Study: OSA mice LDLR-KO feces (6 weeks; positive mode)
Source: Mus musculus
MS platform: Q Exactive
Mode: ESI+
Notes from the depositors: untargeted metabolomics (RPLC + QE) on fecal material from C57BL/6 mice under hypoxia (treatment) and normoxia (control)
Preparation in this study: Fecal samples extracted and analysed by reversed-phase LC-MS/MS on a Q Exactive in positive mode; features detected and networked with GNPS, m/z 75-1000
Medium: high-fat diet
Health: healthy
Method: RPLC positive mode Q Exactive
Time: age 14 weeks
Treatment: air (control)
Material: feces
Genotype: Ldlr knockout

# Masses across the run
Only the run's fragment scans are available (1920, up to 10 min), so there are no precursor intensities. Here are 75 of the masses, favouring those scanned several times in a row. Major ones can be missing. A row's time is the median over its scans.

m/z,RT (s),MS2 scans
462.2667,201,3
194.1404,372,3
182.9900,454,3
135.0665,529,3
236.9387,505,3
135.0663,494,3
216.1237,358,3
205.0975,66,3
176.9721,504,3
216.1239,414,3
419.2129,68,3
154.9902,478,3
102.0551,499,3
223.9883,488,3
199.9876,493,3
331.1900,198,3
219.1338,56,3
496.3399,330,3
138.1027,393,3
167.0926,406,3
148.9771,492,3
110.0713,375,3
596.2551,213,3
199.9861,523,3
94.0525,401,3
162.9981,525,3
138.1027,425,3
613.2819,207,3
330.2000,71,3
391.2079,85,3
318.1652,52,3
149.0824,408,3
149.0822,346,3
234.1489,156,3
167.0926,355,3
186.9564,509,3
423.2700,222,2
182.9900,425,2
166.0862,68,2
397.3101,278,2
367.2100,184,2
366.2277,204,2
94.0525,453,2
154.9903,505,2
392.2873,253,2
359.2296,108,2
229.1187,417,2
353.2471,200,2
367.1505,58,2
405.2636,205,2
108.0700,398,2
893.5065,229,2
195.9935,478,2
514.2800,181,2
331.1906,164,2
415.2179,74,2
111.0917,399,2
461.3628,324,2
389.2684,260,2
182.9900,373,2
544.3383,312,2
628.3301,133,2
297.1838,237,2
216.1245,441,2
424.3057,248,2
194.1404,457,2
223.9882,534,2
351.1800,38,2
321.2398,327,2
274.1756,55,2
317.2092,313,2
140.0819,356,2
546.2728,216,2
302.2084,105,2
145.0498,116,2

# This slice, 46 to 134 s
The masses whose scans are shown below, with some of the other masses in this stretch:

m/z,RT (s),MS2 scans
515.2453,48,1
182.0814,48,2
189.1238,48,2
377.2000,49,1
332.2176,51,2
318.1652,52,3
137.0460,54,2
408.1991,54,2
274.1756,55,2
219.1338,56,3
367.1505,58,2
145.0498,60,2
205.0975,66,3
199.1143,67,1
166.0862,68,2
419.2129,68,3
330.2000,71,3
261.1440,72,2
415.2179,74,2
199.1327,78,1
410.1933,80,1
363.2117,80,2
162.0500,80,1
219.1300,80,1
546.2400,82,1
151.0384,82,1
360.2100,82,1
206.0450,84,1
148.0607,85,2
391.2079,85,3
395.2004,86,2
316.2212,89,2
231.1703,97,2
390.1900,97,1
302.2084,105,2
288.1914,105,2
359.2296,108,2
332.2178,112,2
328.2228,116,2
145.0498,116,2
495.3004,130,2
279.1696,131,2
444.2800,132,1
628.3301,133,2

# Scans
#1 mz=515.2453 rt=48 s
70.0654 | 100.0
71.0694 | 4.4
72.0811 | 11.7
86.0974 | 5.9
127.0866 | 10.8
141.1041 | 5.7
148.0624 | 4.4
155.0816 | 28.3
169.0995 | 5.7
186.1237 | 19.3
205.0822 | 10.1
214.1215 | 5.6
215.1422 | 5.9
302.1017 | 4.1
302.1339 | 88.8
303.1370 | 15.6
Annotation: Ion C21H35N6O9+, likely [M+H]+ of C21H34N6O9; structure open. Class: Carboxylic acids and derivatives. A better scan would help confirm this.
Assigned peaks: 70.0654 C4H8N+ | 72.0811 C4H10N+ | 86.0974 C5H12N+ | 127.0866 C6H11N2O+ | 148.0624 C6H6N5+ | 155.0816 C7H11N2O2+ | 186.1237 C8H16N3O2+ | 215.1422 C15H19O+ | 302.1339 C12H20N3O6+
Candidates for C21H34N6O9 [M+H]+, with the chance of each: CC(C)C(NC(=O)C(N)CC(N)=O)C(=O)N1CCCC1C(=O)NCC(=O)NC(CCC(=O)O)C(=O)O (in silico): 0.17 | other: 0.83

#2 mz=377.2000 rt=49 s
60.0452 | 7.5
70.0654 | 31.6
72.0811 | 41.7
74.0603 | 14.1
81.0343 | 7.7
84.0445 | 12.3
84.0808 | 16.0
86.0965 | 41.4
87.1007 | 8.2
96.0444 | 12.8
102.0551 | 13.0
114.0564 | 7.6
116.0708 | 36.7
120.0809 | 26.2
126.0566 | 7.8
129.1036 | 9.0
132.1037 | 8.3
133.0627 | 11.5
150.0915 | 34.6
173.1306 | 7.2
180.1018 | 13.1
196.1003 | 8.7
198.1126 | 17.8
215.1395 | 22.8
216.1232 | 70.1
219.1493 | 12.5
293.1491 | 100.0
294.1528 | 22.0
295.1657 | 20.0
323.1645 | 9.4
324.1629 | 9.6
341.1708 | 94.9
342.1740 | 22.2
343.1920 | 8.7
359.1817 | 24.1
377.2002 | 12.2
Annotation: Fragments with one fitting formula: 120.0809 C8H10N+, 116.0708 C5H10NO2+, 102.0551 C4H8NO2+, 86.0965 C5H12N+, 84.0808 C5H10N+, 84.0445 C4H6NO+, 81.0343 C5H5O+, 74.0603 C3H8NO+, 72.0811 C4H10N+, 70.0654 C4H8N+, 60.0452 C2H6NO+. Often a marker: 120.0809 (phenylalanine immonium), 86.0965 (leucine or isoleucine immonium), 84.0808 (lysine or pipecolate immonium); isomers are possible. No formula scored well. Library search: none.

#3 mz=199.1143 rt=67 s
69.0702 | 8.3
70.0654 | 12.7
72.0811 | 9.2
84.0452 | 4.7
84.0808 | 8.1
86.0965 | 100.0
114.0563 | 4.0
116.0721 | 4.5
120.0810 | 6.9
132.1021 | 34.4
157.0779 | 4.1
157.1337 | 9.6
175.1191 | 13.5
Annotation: Fragments with one fitting formula: 69.0702 C5H9+. No formula scored well. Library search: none.

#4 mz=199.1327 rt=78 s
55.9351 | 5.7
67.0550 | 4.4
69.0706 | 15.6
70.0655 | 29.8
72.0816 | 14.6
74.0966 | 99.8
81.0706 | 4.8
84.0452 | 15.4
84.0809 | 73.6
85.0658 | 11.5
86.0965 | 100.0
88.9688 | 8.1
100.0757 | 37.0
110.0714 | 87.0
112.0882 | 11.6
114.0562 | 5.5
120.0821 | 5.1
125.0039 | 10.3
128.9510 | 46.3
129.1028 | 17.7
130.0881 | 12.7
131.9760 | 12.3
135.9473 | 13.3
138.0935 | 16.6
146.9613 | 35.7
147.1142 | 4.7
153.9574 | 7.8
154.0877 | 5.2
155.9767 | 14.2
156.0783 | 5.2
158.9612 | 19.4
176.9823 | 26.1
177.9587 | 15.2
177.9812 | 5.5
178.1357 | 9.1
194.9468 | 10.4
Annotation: Fragments with one fitting formula: 129.1028 C6H13N2O+, 85.0658 C5H9O+, 74.0966 C4H12N+, 69.0706 C5H9+. No formula scored well. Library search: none.

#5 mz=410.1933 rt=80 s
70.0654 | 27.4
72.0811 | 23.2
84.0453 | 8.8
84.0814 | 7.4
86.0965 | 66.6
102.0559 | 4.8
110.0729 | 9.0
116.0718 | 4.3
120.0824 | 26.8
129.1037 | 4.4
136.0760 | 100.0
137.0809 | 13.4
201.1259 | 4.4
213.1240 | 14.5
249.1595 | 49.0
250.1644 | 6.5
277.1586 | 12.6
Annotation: Ion C19H28N3O7+, likely [M+H]+ of C19H27N3O7; structure open. Class: Polypeptides.
Assigned peaks: 70.0654 C4H8N+ | 72.0811 C4H10N+ | 84.0453 C4H6NO+ | 84.0814 C5H10N+ | 86.0965 C5H12N+ | 102.0559 C4H8NO2+ | 136.0760 C8H10NO+ | 213.1240 C10H17N2O3+ | 249.1595 C14H21N2O2+ | 277.1586 C18H19N3+•
Candidates for C19H27N3O7 [M+H]+, with the chance of each: Leu-Tyr-Asp, CC(C)CC(N)C(=O)NC(Cc1ccc(O)cc1)C(=O)NC(CC(=O)O)C(=O)O: 0.25 | Ile-Tyr-Asp, CCC(C)C(N)C(=O)NC(Cc1ccc(O)cc1)C(=O)NC(CC(=O)O)C(=O)O: 0.06 | other: 0.69

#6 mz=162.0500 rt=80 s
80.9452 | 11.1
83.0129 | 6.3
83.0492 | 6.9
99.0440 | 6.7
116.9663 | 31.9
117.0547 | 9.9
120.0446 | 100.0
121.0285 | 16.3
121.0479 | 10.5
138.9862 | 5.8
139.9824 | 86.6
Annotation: No formula scored well. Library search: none.

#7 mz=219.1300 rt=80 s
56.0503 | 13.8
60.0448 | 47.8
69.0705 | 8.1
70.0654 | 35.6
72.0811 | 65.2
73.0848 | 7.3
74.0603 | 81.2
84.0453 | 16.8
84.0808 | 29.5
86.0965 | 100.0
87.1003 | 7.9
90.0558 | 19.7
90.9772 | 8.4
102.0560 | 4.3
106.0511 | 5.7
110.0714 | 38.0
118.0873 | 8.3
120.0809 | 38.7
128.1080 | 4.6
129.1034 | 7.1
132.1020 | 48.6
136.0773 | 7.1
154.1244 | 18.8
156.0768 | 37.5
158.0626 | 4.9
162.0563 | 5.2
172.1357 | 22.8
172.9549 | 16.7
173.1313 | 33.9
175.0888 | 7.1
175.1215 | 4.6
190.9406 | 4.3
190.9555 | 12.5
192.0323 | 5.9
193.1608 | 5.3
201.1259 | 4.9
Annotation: Fragments with one fitting formula: 84.0453 C4H6NO+, 56.0503 C3H6N+. Often a marker: 84.0453 (glutamate or glutamine fragment); isomers are possible. No formula scored well. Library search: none.

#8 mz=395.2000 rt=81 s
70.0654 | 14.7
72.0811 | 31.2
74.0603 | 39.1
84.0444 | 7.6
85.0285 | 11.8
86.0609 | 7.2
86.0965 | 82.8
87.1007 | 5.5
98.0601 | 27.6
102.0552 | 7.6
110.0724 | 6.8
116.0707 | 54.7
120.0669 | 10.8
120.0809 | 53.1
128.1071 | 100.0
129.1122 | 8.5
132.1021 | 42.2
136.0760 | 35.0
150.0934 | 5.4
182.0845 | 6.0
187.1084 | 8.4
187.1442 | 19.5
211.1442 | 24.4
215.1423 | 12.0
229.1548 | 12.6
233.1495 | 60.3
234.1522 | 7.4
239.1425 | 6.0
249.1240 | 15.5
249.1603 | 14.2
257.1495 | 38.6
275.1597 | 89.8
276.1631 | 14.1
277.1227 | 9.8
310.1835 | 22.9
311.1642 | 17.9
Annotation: Best ion formula, uncertain: C16H31N2O9+.
Assigned peaks: 70.0654 C4H8N+ | 72.0811 C4H10N+ | 74.0603 C3H8NO+ | 84.0444 C4H6NO+ | 85.0285 C4H5O2+ | 86.0609 C4H8NO+ | 86.0965 C5H12N+ | 98.0601 C5H8NO+ | 102.0552 C4H8NO2+ | 116.0707 C5H10NO2+ | 120.0809 C8H10N+ | 128.1071 C7H14NO+ | 132.1021 C6H14NO2+ | 136.0760 C8H10NO+ | 187.1084 C8H15N2O3+ | 187.1442 C9H19N2O2+ | 211.1442 C11H19N2O2+ | 215.1423 C15H19O+ | 229.1548 C11H21N2O3+ | 233.1495 C10H21N2O4+ | 249.1240 C13H17N2O3+ | 249.1603 C14H21N2O2+ | 257.1495 C12H21N2O4+ | 275.1597 C12H23N2O5+

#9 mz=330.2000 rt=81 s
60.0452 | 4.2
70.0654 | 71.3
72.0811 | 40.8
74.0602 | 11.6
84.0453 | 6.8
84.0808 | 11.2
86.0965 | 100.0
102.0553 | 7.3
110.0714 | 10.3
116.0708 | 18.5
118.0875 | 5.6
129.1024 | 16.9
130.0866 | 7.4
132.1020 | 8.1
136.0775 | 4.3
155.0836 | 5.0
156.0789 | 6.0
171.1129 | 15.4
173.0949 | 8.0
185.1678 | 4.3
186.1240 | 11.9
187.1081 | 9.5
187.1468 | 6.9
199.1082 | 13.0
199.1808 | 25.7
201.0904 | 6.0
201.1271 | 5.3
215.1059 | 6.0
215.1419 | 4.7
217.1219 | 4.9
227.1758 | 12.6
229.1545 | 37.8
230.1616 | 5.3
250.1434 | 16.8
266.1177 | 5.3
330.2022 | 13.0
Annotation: Ion C15H28N3O5+, likely [M+H]+ of C15H27N3O5; structure open. A better scan would help confirm this.
Assigned peaks: 60.0452 C2H6NO+ | 70.0654 C4H8N+ | 72.0811 C4H10N+ | 74.0602 C3H8NO+ | 84.0453 C4H6NO+ | 84.0808 C5H10N+ | 86.0965 C5H12N+ | 102.0553 C4H8NO2+ | 110.0714 C5H8N3+ | 116.0708 C5H10NO2+ | 129.1024 C6H13N2O+ | 130.0866 C6H12NO2+ | 132.1020 C6H14NO2+ | 171.1129 C8H15N2O2+ | 186.1240 C8H16N3O2+ | 187.1081 C8H15N2O3+ | 199.1082 C9H15N2O3+ | 199.1808 C11H23N2O+ | 201.0904 C13H13O2+ | 201.1271 C14H17O+ | 215.1059 C14H15O2+ | 217.1219 C14H17O2+ | 227.1758 C12H23N2O2+ | 229.1545 C11H21N2O3+ | 250.1434 C14H20NO3+ | 330.2022 C15H28N3O5+ (precursor)

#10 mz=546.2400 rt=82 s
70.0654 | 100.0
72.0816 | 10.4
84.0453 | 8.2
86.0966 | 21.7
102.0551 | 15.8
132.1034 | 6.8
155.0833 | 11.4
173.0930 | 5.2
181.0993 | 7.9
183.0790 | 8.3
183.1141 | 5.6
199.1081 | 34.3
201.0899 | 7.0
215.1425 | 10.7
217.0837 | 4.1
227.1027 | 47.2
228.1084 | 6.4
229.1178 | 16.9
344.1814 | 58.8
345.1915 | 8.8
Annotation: Fragments with one fitting formula: 102.0551 C4H8NO2+, 86.0966 C5H12N+, 84.0453 C4H6NO+, 72.0816 C4H10N+, 70.0654 C4H8N+. Often a marker: 86.0966 (leucine or isoleucine immonium), 70.0654 (proline immonium); isomers are possible. No formula scored well. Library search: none.

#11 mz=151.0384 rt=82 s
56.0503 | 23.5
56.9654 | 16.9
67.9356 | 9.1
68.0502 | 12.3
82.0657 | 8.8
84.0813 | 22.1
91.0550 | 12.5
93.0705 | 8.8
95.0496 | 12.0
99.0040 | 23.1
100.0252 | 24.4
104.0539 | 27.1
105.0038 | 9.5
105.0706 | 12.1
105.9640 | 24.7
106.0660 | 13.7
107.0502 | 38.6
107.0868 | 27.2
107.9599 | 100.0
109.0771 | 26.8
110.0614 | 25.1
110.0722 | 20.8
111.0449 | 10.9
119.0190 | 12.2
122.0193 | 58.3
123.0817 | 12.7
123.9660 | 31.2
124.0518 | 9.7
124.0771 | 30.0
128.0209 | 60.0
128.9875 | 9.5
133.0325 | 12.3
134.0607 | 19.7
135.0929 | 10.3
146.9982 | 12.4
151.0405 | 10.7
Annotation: Fragments with one fitting formula: 111.0449 C6H7O2+, 107.0502 C7H7O+, 95.0496 C6H7O+, 91.0550 C7H7+, 84.0813 C5H10N+. Often a marker: 84.0813 (lysine or pipecolate immonium); isomers are possible. No formula scored well. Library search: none.

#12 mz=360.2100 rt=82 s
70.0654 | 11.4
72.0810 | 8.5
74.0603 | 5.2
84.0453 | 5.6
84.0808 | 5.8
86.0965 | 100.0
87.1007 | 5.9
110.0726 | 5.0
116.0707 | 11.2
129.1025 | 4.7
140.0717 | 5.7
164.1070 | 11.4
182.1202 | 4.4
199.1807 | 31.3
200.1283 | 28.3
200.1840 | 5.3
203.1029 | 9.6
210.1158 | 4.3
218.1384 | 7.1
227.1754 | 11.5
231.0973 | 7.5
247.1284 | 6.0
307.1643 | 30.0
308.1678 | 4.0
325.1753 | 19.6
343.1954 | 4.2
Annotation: Tentatively Leu-Leu-Asp, CC(C)CC(N)C(=O)NC(CC(C)C)C(=O)NC(CC(=O)O)C(=O)O or a related isomer (C16H29N3O6, [M+H]+).
Assigned peaks: 70.0654 C4H8N+ | 72.0810 C4H10N+ | 74.0603 C3H8NO+ | 84.0453 C4H6NO+ | 84.0808 C5H10N+ | 86.0965 C5H12N+ | 116.0707 C5H10NO2+ | 129.1025 C6H13N2O+ | 140.0717 C7H10NO2+ | 164.1070 C10H14NO+ | 199.1807 C11H23N2O+ | 200.1283 C10H18NO3+ | 203.1029 C8H15N2O4+ | 218.1384 C10H20NO4+ | 227.1754 C12H23N2O2+ | 231.0973 C9H15N2O5+ | 247.1284 C10H19N2O5+ | 307.1643 C16H23N2O4+ | 325.1753 C16H25N2O5+
Candidates for C16H29N3O6 [M+H]+, with the chance of each: Leu-Leu-Asp, CC(C)CC(N)C(=O)NC(CC(C)C)C(=O)NC(CC(=O)O)C(=O)O: 0.30 | Leu-Ile-Asp, CCC(C)C(NC(=O)C(N)CC(C)C)C(=O)NC(CC(=O)O)C(=O)O: 0.07 | Ile-Leu-Asp, CCC(C)C(N)C(=O)NC(CC(C)C)C(=O)NC(CC(=O)O)C(=O)O: 0.05 | Ile-Ile-Asp, CCC(C)C(N)C(=O)NC(C(=O)NC(CC(=O)O)C(=O)O)C(C)CC: 0.05 | other: 0.53

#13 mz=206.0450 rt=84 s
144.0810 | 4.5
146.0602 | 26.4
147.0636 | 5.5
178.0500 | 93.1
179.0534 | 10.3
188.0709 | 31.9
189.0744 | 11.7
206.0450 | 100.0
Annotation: Likely xanthurenic acid, O=C(O)c1cc(O)c2cccc(O)c2n1 (C10H7NO4, [M+H]+). Class: Quinolines and derivatives.
Assigned peaks: 178.0500 C9H8NO3+ | 206.0450 C10H8NO4+ (precursor)
Candidates for C10H7NO4 [M+H]+, with the chance of each: xanthurenic acid, O=C(O)c1cc(O)c2cccc(O)c2n1: 0.75 | other: 0.25

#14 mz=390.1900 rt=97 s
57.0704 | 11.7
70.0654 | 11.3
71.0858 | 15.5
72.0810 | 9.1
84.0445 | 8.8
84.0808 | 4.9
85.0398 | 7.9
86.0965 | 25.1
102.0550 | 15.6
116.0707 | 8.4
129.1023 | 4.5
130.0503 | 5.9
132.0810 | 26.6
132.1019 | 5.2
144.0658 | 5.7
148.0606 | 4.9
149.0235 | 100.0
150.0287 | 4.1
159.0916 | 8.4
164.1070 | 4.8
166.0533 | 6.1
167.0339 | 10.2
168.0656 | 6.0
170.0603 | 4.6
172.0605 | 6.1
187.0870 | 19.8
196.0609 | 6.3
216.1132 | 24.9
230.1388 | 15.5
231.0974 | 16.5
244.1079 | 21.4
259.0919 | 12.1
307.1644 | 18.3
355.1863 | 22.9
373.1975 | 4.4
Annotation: Fragments with one fitting formula: 159.0916 C10H11N2+, 144.0658 C6H10NO3+, 132.0810 C9H10N+, 130.0503 C5H8NO3+, 116.0707 C5H10NO2+, 102.0550 C4H8NO2+, 86.0965 C5H12N+, 85.0398 C3H5N2O+, 84.0445 C4H6NO+, 72.0810 C4H10N+, 71.0858 C5H11+, 70.0654 C4H8N+, 57.0704 C4H9+. Often a marker: 86.0965 (leucine or isoleucine immonium); isomers are possible. No formula scored well. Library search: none.

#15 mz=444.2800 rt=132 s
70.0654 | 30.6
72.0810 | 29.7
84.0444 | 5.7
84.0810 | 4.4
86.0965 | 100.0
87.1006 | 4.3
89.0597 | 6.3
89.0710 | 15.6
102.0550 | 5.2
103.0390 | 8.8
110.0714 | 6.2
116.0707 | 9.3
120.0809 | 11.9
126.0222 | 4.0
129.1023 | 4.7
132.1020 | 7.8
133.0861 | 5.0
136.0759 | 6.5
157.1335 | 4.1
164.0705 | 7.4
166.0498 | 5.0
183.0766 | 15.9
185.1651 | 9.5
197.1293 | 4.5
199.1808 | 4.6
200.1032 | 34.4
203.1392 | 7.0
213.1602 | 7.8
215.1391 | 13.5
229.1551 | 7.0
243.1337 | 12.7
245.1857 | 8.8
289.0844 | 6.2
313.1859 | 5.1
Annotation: Ion C20H38N5O6+, likely [M+H]+ of C20H37N5O6; structure open.
Assigned peaks: 70.0654 C4H8N+ | 72.0810 C4H10N+ | 84.0444 C4H6NO+ | 84.0810 C5H10N+ | 86.0965 C5H12N+ | 89.0597 C4H9O2+ | 89.0710 C3H9N2O+ | 102.0550 C4H8NO2+ | 103.0390 C4H7O3+ | 110.0714 C5H8N3+ | 116.0707 C5H10NO2+ | 120.0809 C8H10N+ | 129.1023 C6H13N2O+ | 132.1020 C6H14NO2+ | 133.0861 C6H13O3+ | 136.0759 C8H10NO+ | 157.1335 C8H17N2O+ | 164.0705 C9H10NO2+ | 166.0498 C8H8NO3+ | 183.0766 C8H11N2O3+ | 185.1651 C10H21N2O+ | 197.1293 C10H17N2O2+ | 199.1808 C11H23N2O+ | 200.1032 C8H14N3O3+ | 203.1392 C9H19N2O3+ | 213.1602 C11H21N2O2+ | 215.1391 C10H19N2O3+ | 229.1551 C11H21N2O3+ | 243.1337 C11H19N2O4+ | 245.1857 C12H25N2O3+ | 313.1859 C14H25N4O4+

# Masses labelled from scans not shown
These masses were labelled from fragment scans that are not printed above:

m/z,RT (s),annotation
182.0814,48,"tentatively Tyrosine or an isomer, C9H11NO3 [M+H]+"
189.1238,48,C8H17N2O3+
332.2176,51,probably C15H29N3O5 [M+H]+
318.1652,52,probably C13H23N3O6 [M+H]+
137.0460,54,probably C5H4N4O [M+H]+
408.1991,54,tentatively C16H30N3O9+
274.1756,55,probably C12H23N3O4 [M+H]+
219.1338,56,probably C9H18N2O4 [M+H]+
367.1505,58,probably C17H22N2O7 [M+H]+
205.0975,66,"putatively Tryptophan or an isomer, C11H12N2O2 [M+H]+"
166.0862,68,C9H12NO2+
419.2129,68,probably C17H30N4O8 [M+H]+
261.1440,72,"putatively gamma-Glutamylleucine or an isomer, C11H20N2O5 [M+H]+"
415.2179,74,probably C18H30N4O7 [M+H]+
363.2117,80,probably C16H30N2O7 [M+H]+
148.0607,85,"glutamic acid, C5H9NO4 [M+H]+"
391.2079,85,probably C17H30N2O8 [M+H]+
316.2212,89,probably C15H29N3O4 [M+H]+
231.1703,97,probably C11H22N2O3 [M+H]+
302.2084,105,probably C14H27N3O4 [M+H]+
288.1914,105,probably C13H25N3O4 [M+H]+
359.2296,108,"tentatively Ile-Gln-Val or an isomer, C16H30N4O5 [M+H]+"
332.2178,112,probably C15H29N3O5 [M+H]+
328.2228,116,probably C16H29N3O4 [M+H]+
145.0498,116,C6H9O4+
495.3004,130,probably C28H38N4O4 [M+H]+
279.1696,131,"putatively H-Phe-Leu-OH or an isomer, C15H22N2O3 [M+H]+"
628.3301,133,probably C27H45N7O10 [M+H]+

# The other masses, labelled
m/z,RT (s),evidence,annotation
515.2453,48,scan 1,probably C21H34N6O9 [M+H]+
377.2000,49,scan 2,unassigned
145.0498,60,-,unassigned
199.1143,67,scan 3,unassigned
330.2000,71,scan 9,probably C15H27N3O5 [M+H]+
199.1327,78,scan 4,unassigned
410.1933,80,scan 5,probably C19H27N3O7 [M+H]+
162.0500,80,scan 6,unassigned
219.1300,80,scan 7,unassigned
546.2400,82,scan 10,unassigned
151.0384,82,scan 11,unassigned
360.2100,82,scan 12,"tentatively Leu-Leu-Asp or an isomer, C16H29N3O6 [M+H]+"
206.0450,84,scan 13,"likely xanthurenic acid, C10H7NO4 [M+H]+"
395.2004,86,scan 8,tentatively C16H31N2O9+
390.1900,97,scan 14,unassigned
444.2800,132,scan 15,probably C20H37N5O6 [M+H]+